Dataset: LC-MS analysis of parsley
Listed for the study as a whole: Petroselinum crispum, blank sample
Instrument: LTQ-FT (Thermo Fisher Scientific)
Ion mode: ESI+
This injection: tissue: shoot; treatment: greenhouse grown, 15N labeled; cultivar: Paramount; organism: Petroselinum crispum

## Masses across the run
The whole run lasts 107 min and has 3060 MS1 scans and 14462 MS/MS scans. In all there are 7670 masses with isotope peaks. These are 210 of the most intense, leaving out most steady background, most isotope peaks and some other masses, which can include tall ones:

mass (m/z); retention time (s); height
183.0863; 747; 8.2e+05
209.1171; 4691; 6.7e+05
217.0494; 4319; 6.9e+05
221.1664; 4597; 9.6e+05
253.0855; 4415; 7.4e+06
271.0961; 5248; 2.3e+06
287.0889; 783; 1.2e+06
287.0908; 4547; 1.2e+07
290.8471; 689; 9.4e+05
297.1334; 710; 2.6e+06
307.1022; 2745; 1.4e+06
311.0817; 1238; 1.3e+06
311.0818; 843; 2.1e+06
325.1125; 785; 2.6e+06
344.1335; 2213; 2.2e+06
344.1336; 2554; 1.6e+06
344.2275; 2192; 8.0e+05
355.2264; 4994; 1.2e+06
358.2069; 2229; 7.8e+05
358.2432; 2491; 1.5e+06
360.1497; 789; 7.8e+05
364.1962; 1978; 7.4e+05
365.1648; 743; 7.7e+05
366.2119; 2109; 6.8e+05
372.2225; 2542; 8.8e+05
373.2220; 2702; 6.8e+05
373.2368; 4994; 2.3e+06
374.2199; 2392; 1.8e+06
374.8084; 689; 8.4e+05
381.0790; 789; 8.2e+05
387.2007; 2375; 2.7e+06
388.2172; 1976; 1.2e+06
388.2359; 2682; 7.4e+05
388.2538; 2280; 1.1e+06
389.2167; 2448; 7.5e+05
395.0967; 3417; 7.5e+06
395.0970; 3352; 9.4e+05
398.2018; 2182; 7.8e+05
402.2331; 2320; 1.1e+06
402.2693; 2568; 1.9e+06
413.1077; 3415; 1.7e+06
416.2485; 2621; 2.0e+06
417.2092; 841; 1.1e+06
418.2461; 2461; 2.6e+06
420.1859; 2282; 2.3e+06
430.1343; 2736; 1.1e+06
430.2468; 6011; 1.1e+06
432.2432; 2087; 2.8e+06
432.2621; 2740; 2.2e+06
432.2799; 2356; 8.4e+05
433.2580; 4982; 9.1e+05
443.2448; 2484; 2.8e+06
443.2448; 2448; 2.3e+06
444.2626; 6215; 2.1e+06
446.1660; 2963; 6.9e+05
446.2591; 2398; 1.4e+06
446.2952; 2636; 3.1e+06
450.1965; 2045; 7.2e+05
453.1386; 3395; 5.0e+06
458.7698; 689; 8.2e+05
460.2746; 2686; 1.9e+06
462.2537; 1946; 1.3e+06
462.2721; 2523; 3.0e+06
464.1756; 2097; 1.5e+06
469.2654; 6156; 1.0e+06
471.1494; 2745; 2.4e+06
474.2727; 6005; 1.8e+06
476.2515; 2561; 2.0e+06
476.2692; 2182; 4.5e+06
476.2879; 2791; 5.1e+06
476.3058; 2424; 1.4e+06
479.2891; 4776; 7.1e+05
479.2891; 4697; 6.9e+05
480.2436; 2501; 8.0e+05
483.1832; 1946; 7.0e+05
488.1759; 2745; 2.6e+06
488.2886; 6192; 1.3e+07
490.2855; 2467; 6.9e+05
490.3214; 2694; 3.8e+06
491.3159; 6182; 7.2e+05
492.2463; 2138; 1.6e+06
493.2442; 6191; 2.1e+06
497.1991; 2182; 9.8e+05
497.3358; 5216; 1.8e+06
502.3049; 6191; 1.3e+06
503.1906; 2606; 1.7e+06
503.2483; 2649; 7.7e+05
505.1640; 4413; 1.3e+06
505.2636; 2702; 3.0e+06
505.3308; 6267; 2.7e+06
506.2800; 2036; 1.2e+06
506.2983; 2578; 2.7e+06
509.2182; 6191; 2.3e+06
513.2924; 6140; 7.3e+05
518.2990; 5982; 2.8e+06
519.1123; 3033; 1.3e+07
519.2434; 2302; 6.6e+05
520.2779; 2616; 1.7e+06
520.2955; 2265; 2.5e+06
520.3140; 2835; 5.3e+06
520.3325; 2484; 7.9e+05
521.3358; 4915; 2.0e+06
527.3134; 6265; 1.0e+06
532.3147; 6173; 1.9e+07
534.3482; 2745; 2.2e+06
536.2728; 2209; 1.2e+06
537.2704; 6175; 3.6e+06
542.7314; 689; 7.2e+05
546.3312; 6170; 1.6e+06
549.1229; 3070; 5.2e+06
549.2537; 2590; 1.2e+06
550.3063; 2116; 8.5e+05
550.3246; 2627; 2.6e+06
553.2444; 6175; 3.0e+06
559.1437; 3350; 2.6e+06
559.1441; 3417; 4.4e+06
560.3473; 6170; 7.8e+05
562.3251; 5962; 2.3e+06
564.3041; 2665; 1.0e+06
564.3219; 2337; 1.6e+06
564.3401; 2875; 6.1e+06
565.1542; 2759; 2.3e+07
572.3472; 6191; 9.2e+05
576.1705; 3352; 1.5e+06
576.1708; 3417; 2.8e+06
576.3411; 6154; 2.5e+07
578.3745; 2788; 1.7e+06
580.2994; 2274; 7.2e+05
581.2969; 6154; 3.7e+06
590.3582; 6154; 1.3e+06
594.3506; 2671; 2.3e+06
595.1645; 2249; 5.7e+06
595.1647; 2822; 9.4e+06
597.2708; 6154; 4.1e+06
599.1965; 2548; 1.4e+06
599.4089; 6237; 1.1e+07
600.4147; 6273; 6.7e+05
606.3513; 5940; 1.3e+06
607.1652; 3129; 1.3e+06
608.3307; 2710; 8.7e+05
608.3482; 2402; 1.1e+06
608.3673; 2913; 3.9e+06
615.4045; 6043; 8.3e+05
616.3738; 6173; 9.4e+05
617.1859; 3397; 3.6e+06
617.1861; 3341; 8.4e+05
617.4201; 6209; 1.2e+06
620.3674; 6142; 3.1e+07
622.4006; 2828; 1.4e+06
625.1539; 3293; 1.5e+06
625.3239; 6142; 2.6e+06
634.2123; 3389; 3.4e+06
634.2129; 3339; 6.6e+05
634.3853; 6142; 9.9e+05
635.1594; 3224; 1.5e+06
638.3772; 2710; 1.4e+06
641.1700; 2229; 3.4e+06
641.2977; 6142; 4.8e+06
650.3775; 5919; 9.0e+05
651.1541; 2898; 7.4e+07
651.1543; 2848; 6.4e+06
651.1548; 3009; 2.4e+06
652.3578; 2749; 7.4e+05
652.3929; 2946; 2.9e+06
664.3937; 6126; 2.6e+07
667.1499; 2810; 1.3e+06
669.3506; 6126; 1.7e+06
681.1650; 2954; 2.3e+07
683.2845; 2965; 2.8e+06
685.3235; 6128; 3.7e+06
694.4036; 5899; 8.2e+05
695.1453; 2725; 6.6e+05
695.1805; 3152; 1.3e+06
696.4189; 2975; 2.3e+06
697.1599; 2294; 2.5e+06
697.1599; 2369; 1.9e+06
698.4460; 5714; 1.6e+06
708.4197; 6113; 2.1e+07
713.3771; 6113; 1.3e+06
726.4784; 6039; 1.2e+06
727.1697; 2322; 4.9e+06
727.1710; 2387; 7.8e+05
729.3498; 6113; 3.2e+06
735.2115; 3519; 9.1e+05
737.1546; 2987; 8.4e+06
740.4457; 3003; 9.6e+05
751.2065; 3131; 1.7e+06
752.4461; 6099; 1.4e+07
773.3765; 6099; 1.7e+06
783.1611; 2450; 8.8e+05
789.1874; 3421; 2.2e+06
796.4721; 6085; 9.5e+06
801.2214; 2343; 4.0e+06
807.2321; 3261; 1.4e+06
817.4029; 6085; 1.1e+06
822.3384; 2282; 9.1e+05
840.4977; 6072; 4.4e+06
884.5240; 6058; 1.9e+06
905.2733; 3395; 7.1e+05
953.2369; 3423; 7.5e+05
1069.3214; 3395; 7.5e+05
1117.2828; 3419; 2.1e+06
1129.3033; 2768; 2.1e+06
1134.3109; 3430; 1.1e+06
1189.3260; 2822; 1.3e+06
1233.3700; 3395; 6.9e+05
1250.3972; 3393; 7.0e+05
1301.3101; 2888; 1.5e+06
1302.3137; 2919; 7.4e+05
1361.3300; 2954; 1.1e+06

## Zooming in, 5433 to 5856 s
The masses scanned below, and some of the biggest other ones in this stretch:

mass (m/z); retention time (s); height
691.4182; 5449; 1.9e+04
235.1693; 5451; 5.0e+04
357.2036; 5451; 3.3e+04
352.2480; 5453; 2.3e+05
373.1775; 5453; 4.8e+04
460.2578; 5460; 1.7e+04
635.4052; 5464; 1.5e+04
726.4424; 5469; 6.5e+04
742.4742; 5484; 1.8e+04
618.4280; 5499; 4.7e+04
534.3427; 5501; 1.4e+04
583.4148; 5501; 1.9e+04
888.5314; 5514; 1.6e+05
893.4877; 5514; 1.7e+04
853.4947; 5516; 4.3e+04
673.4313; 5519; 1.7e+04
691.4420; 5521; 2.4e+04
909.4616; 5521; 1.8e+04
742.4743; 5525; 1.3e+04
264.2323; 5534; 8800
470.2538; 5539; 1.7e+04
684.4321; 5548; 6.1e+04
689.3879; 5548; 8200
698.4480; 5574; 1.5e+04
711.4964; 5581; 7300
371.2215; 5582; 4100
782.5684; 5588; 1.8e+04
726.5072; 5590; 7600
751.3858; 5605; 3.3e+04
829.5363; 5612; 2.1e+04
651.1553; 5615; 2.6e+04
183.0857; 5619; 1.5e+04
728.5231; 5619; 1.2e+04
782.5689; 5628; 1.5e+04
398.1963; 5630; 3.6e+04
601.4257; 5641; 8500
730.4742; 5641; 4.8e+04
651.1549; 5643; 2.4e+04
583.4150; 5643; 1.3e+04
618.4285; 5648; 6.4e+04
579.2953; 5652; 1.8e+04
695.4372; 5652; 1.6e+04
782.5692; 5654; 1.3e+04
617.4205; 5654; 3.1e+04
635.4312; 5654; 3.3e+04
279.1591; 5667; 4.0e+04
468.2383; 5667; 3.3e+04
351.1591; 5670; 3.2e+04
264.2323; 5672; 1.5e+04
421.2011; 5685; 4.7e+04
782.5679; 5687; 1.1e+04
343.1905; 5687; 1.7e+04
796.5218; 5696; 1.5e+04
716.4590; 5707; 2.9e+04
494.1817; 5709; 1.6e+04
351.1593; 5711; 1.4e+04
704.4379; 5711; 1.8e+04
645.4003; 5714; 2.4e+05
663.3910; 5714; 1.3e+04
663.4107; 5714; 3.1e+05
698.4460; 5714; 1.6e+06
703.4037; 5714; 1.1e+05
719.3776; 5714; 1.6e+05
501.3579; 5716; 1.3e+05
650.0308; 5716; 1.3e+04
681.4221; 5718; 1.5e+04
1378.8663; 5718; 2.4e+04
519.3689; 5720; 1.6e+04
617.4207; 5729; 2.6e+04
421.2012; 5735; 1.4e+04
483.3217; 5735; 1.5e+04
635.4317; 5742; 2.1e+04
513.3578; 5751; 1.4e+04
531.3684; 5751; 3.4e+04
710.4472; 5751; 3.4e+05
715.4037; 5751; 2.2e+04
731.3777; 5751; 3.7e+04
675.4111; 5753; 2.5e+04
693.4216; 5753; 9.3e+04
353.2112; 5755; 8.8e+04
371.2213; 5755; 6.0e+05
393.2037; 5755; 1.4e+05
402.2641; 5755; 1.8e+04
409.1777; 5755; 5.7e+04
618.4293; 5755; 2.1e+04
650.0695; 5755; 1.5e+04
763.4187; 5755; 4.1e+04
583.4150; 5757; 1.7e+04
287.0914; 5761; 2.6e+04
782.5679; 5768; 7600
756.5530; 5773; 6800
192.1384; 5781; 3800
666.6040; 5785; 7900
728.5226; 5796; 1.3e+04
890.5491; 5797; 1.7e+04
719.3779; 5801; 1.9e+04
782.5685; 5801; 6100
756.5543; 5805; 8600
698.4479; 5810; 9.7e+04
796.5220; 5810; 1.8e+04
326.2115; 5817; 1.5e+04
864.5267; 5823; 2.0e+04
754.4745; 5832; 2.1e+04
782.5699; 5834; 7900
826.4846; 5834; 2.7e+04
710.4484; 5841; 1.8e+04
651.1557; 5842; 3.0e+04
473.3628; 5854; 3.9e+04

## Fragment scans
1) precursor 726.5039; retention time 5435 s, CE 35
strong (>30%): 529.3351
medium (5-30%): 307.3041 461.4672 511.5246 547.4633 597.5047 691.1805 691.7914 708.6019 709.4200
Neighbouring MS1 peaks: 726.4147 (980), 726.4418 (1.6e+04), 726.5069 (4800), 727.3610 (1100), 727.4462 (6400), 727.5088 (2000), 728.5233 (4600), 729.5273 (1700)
Tentative composition C38H74NNaO8P+. Some main peaks are unassigned, so the spectrum may be mixed. The spectrum may be mixed.

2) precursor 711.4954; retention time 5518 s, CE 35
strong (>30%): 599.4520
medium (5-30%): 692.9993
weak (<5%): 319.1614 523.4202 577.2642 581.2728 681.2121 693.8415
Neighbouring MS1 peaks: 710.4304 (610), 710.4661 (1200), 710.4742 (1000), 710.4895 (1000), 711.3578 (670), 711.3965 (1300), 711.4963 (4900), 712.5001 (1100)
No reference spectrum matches. Formula candidates: C40H72O8P+ 0.25.

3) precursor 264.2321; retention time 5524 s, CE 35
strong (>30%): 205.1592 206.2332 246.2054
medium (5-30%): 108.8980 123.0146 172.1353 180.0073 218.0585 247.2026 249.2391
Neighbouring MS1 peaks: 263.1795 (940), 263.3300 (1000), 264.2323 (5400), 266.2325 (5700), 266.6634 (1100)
Tentative composition C17H30NO+. Some main peaks are unassigned, so the spectrum may be mixed.

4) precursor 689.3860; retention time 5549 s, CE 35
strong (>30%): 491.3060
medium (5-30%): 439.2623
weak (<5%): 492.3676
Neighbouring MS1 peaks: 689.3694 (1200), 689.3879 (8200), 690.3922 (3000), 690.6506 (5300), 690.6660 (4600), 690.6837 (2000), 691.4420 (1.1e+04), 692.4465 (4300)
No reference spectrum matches. No formula scored well.

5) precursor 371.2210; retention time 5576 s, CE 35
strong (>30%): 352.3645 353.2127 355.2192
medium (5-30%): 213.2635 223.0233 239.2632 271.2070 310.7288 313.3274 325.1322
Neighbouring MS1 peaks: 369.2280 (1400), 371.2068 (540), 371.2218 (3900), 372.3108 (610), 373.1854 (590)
Tentative composition C23H31O4+. Some main peaks are unassigned, so the spectrum may be mixed.

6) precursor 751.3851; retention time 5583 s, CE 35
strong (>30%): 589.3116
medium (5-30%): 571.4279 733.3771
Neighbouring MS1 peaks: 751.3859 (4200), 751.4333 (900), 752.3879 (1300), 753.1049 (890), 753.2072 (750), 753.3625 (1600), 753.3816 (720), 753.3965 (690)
Best formula C44H54ClF3N2O3 as [M+H]+; not identified further.
Fragment ions: m/z 733.3771 C44H53ClF3N2O2+ loss of H2O

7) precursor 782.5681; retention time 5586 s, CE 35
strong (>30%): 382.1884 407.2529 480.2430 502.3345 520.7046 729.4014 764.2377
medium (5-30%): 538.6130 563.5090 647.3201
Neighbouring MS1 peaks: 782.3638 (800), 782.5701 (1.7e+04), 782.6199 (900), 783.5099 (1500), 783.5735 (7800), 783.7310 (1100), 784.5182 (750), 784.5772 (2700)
Tentative composition C44H81NO8P+. Some main peaks are unassigned, so the spectrum may be mixed.

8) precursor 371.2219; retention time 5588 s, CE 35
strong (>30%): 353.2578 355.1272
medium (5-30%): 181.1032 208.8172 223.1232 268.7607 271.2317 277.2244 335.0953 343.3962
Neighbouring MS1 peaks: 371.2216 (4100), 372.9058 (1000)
Tentative composition C23H31O4+. This scan alone may not settle the call. Some main peaks are unassigned, so the spectrum may be mixed.

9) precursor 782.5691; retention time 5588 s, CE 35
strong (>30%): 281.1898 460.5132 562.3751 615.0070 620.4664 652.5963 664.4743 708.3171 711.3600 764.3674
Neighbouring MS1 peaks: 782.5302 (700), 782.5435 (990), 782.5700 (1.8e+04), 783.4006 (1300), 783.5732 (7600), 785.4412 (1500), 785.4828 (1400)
Tentative composition C44H81NO8P+. Some main peaks are unassigned, so the spectrum may be mixed.

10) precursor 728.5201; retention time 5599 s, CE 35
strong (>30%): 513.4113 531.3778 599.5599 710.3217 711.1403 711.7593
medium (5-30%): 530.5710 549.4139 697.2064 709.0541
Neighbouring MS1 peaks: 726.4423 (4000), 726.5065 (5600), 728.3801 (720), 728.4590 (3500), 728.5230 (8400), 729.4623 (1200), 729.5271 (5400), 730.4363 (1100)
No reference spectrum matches. Formula candidates: C38H76NNaO8P+ 0.26.

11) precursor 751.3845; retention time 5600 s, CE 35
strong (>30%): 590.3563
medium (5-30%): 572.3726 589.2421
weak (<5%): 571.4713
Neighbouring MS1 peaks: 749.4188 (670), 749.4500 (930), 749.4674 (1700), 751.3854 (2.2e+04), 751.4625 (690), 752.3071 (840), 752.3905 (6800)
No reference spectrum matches. Formula candidates: C46H55O9+ 0.43.

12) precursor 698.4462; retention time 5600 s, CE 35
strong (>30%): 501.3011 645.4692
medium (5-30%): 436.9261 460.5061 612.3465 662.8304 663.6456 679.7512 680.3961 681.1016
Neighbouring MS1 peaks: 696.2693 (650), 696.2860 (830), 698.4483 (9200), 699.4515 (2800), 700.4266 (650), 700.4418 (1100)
Tentative composition C37H64NO11+. This scan alone may not settle the call. Some main peaks are unassigned, so the spectrum may be mixed.

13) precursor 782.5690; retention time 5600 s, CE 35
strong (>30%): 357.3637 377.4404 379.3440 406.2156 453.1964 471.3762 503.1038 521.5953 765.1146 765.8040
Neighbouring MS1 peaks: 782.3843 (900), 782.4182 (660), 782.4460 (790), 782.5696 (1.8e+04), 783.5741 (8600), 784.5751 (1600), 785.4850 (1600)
Tentative composition C44H81NO8P+. Some main peaks are unassigned, so the spectrum may be mixed.

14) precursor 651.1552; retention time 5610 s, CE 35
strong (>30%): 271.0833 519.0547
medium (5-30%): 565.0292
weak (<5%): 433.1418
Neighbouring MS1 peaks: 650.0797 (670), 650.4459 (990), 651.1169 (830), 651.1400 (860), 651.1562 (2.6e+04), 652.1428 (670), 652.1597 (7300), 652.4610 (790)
Ion formula C29H31O17+; adduct and structure open. This scan alone may not settle the call.

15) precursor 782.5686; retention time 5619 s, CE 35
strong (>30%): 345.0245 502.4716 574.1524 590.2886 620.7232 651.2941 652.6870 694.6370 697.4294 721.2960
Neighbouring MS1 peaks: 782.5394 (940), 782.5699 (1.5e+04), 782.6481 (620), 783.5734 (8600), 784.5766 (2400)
Tentative composition C44H81NO8P+. This scan alone may not settle the call. Some main peaks are unassigned, so the spectrum may be mixed.

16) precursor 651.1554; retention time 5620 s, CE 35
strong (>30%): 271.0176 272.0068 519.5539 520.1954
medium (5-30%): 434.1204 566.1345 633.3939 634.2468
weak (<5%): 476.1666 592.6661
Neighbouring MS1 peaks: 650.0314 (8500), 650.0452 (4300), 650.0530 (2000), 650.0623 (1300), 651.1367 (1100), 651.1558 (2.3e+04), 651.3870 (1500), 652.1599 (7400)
Tentative composition C27H32NaO17+. This scan alone may not settle the call.

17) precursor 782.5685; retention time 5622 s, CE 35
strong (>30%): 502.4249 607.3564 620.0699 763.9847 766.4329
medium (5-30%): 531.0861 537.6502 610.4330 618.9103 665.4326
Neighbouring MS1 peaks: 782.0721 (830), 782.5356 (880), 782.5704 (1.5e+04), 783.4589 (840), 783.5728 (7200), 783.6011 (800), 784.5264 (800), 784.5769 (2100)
Tentative composition C44H81NO8P+. Some main peaks are unassigned, so the spectrum may be mixed.

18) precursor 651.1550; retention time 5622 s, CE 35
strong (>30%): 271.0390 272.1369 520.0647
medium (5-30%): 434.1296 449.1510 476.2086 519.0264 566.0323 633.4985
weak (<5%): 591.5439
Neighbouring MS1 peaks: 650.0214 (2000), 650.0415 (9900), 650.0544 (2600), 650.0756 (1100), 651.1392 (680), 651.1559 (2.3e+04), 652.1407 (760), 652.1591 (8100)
Tentative composition C27H32NaO17+. This scan alone may not settle the call.

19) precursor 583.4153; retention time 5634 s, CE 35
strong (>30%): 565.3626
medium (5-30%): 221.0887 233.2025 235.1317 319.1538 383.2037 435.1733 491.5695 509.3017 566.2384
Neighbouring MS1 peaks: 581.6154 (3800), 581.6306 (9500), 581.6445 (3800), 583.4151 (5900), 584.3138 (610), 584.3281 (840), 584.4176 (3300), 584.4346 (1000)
Tentative composition C40H55O3+. This ion alone may not settle the call. Some main peaks are unassigned, so the spectrum may be mixed.

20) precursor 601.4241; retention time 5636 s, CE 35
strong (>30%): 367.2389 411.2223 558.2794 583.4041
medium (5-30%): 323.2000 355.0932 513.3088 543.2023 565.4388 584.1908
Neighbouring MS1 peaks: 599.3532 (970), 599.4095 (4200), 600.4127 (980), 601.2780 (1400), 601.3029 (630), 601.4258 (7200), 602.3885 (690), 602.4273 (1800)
Tentative composition C40H57O4+. This scan alone may not settle the call. Some main peaks are unassigned, so the spectrum may be mixed.

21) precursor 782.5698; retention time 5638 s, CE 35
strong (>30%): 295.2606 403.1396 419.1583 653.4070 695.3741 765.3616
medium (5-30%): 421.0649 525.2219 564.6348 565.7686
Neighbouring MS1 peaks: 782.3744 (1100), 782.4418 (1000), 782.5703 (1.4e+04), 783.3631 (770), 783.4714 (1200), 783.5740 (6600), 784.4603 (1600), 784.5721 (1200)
Tentative composition C44H81NO8P+.

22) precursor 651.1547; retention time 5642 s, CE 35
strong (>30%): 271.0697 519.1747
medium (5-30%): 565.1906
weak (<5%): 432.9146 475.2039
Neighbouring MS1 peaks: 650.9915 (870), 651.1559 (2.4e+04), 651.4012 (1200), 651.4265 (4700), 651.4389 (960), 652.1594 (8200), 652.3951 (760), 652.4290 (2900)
Tentative composition C27H32NaO17+. This scan alone may not settle the call. Some main peaks are unassigned, so the spectrum may be mixed.

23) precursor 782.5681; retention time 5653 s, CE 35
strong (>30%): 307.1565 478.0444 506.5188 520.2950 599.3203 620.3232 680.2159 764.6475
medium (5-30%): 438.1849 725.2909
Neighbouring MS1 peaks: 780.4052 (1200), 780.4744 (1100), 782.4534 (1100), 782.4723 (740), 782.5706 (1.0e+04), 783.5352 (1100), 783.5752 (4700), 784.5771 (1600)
Tentative composition C44H81NO8P+. Some main peaks are unassigned, so the spectrum may be mixed.

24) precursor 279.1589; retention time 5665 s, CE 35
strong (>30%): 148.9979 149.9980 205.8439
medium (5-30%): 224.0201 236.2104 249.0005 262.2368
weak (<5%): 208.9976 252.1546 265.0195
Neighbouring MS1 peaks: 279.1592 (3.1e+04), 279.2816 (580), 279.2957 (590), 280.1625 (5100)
Tentative composition C16H23O4+. Some main peaks are unassigned, so the spectrum may be mixed.

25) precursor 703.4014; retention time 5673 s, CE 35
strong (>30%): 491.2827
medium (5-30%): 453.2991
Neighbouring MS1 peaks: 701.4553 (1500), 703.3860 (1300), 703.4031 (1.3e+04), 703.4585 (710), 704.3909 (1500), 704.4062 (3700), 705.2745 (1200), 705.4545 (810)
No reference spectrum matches. Formula candidates: C37H60NaO11+ 0.19.

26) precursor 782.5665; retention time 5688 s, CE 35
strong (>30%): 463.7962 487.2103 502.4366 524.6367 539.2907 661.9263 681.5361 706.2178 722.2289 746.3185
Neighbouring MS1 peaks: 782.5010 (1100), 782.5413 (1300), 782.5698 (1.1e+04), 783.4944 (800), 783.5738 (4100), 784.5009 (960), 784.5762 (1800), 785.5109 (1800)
Tentative composition C44H81NO8P+. This scan alone may not settle the call. Some main peaks are unassigned, so the spectrum may be mixed.

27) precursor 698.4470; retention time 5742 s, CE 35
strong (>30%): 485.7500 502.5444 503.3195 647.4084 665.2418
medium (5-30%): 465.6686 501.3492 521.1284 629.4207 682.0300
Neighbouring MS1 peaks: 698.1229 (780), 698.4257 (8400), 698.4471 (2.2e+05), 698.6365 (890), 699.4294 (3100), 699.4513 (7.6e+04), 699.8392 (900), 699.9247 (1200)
Tentative composition C37H64NO11+. Some main peaks are unassigned, so the spectrum may be mixed.

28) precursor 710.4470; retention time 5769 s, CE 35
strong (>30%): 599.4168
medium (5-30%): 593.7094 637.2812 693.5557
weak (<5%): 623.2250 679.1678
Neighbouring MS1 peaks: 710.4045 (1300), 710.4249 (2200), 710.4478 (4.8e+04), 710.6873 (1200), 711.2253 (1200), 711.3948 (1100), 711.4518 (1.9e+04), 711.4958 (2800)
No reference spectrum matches. Formula candidates: C38H64NO11+ 0.23.

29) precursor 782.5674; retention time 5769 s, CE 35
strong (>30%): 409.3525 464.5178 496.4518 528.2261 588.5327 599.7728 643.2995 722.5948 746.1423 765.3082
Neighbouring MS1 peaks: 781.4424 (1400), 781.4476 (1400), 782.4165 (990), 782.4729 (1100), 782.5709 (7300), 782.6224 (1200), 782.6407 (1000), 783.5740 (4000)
Tentative composition C44H81NO8P+. This scan alone may not settle the call. Some main peaks are unassigned, so the spectrum may be mixed.

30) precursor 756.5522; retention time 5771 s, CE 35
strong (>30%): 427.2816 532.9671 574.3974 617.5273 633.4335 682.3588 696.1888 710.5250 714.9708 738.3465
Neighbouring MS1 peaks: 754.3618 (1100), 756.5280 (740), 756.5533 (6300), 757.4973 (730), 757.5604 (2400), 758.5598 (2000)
Tentative composition C42H79NO8P+. This scan alone may not settle the call. Some main peaks are unassigned, so the spectrum may be mixed.

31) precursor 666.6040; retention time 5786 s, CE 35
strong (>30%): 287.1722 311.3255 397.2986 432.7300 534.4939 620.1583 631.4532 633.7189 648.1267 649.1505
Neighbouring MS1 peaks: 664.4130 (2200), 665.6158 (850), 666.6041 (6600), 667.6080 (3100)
Tentative composition C41H80NO5+. This scan alone may not settle the call. Some main peaks are unassigned, so the spectrum may be mixed.

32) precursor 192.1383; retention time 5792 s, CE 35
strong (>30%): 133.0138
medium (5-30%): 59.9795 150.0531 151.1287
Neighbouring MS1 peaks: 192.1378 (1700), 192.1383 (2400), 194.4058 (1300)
Tentative composition C12H18NO+. Some main peaks are unassigned, so the spectrum may be mixed.

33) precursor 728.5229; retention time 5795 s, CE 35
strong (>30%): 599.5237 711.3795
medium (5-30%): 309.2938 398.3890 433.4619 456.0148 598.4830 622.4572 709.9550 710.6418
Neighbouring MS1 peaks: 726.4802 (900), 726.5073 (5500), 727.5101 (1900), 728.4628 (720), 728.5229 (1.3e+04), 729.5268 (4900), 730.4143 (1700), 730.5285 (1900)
Tentative composition C40H75NO8P+.

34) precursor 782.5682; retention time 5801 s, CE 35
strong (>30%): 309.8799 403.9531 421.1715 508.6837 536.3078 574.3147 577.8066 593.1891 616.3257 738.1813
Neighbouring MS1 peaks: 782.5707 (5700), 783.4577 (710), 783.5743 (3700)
Tentative composition C44H81NO8P+. Some main peaks are unassigned, so the spectrum may be mixed.

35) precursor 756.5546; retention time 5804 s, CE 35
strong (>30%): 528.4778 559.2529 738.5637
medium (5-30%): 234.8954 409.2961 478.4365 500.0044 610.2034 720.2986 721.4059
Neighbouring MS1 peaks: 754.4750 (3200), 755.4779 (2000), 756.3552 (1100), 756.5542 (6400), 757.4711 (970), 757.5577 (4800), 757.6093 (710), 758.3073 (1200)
Tentative composition C42H79NO8P+. This scan alone may not settle the call. Some main peaks are unassigned, so the spectrum may be mixed.

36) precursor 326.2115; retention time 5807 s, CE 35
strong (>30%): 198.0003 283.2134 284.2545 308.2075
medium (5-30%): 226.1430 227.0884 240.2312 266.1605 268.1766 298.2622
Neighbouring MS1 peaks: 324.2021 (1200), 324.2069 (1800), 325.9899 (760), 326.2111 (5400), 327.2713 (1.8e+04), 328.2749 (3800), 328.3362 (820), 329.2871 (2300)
Tentative composition C21H28NO2+. Some main peaks are unassigned, so the spectrum may be mixed.

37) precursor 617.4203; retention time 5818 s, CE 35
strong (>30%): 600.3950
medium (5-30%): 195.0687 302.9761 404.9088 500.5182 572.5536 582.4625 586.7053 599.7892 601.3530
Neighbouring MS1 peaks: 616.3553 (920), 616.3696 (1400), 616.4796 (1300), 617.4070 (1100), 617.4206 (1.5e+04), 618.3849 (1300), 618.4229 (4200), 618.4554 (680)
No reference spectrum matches. Formula candidates: C28H61N2O12+ 0.09. Precursor loses NH3 to 600.3950.

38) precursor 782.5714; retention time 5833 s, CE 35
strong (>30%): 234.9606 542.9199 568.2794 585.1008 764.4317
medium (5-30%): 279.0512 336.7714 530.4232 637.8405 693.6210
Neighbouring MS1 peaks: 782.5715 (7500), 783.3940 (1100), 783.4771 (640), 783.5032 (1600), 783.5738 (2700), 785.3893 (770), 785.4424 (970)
Tentative composition C44H81NO8P+. This scan alone may not settle the call. Some main peaks are unassigned, so the spectrum may be mixed.

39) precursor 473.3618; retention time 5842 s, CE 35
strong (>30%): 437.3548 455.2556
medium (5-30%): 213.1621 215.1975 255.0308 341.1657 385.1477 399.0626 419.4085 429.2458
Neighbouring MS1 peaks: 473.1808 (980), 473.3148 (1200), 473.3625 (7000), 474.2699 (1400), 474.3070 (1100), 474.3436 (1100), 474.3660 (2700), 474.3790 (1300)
Tentative composition C30H49O4+. This scan alone may not settle the call. Some main peaks are unassigned, so the spectrum may be mixed.

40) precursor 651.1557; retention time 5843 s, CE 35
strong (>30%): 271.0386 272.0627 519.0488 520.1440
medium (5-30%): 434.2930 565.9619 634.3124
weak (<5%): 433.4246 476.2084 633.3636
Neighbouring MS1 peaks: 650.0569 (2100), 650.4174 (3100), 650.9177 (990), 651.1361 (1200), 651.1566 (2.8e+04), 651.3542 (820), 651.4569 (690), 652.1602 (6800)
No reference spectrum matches. Formula candidates: C22H36O20P+ 0.24.

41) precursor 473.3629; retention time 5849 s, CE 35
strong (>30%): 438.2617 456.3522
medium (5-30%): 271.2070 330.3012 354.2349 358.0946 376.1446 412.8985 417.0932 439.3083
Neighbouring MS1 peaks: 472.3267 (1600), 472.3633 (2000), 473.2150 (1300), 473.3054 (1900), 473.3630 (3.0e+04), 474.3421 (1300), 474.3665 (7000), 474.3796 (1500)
Tentative composition C30H49O4+. Some main peaks are unassigned, so the spectrum may be mixed.

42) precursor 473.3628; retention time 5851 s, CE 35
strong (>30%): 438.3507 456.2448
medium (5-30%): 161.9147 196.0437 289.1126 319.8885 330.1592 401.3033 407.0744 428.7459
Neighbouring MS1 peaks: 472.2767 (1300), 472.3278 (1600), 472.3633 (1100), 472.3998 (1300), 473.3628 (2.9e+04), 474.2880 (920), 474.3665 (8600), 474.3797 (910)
Tentative composition C30H49O4+. Some main peaks are unassigned, so the spectrum may be mixed.

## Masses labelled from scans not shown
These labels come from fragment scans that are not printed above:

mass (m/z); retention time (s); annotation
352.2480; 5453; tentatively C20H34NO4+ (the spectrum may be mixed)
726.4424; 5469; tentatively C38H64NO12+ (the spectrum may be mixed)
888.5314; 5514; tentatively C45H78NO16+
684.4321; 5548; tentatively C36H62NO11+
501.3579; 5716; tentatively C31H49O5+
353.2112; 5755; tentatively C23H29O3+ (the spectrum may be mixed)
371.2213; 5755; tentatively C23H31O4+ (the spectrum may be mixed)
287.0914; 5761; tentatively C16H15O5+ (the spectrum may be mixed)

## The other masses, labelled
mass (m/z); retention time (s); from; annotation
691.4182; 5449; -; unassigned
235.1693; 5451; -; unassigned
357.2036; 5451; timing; probably [M+Na]+ of the molecule that gives 352.2480 (tentatively C20H30O4)
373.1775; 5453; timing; probably [M+K]+ of the molecule that gives 352.2480 (tentatively C20H30O4)
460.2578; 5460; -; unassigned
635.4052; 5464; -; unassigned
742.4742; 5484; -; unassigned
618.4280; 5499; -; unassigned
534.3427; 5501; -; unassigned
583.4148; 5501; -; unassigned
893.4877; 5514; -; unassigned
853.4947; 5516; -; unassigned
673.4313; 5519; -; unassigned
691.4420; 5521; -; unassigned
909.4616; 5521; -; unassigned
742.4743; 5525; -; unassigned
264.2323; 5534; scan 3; tentatively C17H30NO+ (the spectrum may be mixed)
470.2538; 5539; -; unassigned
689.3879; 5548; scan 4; unassigned
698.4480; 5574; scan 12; tentatively C37H64NO11+ (the spectrum may be mixed)
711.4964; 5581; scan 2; unassigned
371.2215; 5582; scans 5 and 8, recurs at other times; tentatively C23H31O4+ (the spectrum may be mixed) (perhaps background, or a peak's tail)
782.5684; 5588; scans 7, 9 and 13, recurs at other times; tentatively C44H81NO8P+ (the spectrum may be mixed) (perhaps background, or a peak's tail)
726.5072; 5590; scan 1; tentatively C38H74NNaO8P+ (the spectrum may be mixed)
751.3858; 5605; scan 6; probably C44H54ClF3N2O3 [M+H]+
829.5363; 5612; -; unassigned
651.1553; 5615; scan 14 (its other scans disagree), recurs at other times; probably C29H31O17+ (perhaps background, or a peak's tail)
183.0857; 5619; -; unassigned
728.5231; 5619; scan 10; unassigned
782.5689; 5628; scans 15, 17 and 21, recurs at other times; tentatively C44H81NO8P+ (the spectrum may be mixed) (perhaps background, or a peak's tail)
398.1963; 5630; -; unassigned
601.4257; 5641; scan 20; tentatively C40H57O4+ (the spectrum may be mixed)
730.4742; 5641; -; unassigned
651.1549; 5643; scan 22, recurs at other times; tentatively C27H32NaO17+ (the spectrum may be mixed) (perhaps background, or a peak's tail)
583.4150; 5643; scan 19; tentatively C40H55O3+ (the spectrum may be mixed)
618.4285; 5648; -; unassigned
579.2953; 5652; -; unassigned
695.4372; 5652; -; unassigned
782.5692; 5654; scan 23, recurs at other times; tentatively C44H81NO8P+ (the spectrum may be mixed) (perhaps background, or a peak's tail)
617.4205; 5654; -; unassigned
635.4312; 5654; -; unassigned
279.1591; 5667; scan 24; tentatively C16H23O4+ (the spectrum may be mixed)
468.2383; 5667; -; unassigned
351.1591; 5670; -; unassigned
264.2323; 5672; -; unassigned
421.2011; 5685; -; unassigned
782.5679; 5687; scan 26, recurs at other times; tentatively C44H81NO8P+ (the spectrum may be mixed) (perhaps background, or a peak's tail)
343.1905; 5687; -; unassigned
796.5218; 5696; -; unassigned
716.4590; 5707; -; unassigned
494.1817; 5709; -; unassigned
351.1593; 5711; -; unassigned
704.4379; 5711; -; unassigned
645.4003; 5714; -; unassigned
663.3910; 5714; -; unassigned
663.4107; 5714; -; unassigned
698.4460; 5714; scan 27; tentatively C37H64NO11+ (the spectrum may be mixed), which with 681.4221, 703.4037 and 719.3776 fits [M+NH4]+ of C37H60O11
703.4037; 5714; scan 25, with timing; probably [M+Na]+ of the molecule that gives 698.4460 (tentatively C37H60O11)
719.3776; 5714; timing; probably [M+K]+ of the molecule that gives 698.4460 (tentatively C37H60O11)
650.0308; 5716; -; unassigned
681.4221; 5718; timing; probably [M+H]+ of the molecule that gives 698.4460 (tentatively C37H60O11)
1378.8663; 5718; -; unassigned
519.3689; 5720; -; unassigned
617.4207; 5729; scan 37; unassigned
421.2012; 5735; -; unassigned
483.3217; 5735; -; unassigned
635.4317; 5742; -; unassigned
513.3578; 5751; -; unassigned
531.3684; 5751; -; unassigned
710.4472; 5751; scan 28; unassigned
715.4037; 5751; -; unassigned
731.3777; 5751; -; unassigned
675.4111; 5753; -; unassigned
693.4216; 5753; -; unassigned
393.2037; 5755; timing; probably [M+Na]+ of the molecule that gives 371.2213 (tentatively C23H30O4)
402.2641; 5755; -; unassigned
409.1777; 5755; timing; probably [M+K]+ of the molecule that gives 371.2213 (tentatively C23H30O4)
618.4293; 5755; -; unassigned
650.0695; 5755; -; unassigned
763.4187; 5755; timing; probably [2M+Na]+ of the molecule that gives 371.2213 (tentatively C23H30O4)
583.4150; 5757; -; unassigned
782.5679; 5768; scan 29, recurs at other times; tentatively C44H81NO8P+ (the spectrum may be mixed) (perhaps background, or a peak's tail)
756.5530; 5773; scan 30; tentatively C42H79NO8P+ (the spectrum may be mixed)
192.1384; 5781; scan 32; tentatively C12H18NO+ (the spectrum may be mixed)
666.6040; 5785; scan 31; tentatively C41H80NO5+ (the spectrum may be mixed)
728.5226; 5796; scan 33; tentatively C40H75NO8P+
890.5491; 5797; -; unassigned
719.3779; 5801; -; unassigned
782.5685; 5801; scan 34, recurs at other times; tentatively C44H81NO8P+ (the spectrum may be mixed) (perhaps background, or a peak's tail)
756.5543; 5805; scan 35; tentatively C42H79NO8P+ (the spectrum may be mixed)
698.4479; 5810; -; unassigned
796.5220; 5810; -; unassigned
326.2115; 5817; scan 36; tentatively C21H28NO2+ (the spectrum may be mixed)
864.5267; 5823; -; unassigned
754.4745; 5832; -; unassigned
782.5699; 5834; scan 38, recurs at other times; tentatively C44H81NO8P+ (the spectrum may be mixed) (perhaps background, or a peak's tail)
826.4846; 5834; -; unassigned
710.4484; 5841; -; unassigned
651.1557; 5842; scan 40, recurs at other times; unassigned (perhaps background, or a peak's tail)
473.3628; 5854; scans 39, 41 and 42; tentatively C30H49O4+ (the spectrum may be mixed)

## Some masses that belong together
- At 5453 s, 3 masses probably come from one molecule, C20H30O4: 352.2480 [M+NH4]+, 357.2036 [M+Na]+ and 373.1775 [M+K]+.
- At 5714 s, 4 masses probably come from one molecule, C37H60O11: 698.4460 [M+NH4]+, 681.4221 [M+H]+, 703.4037 [M+Na]+ and 719.3776 [M+K]+.
- At 5755 s, 4 masses probably come from one molecule, C23H30O4: 371.2213 [M+H]+, 393.2037 [M+Na]+, 409.1777 [M+K]+ and 763.4187 [2M+Na]+.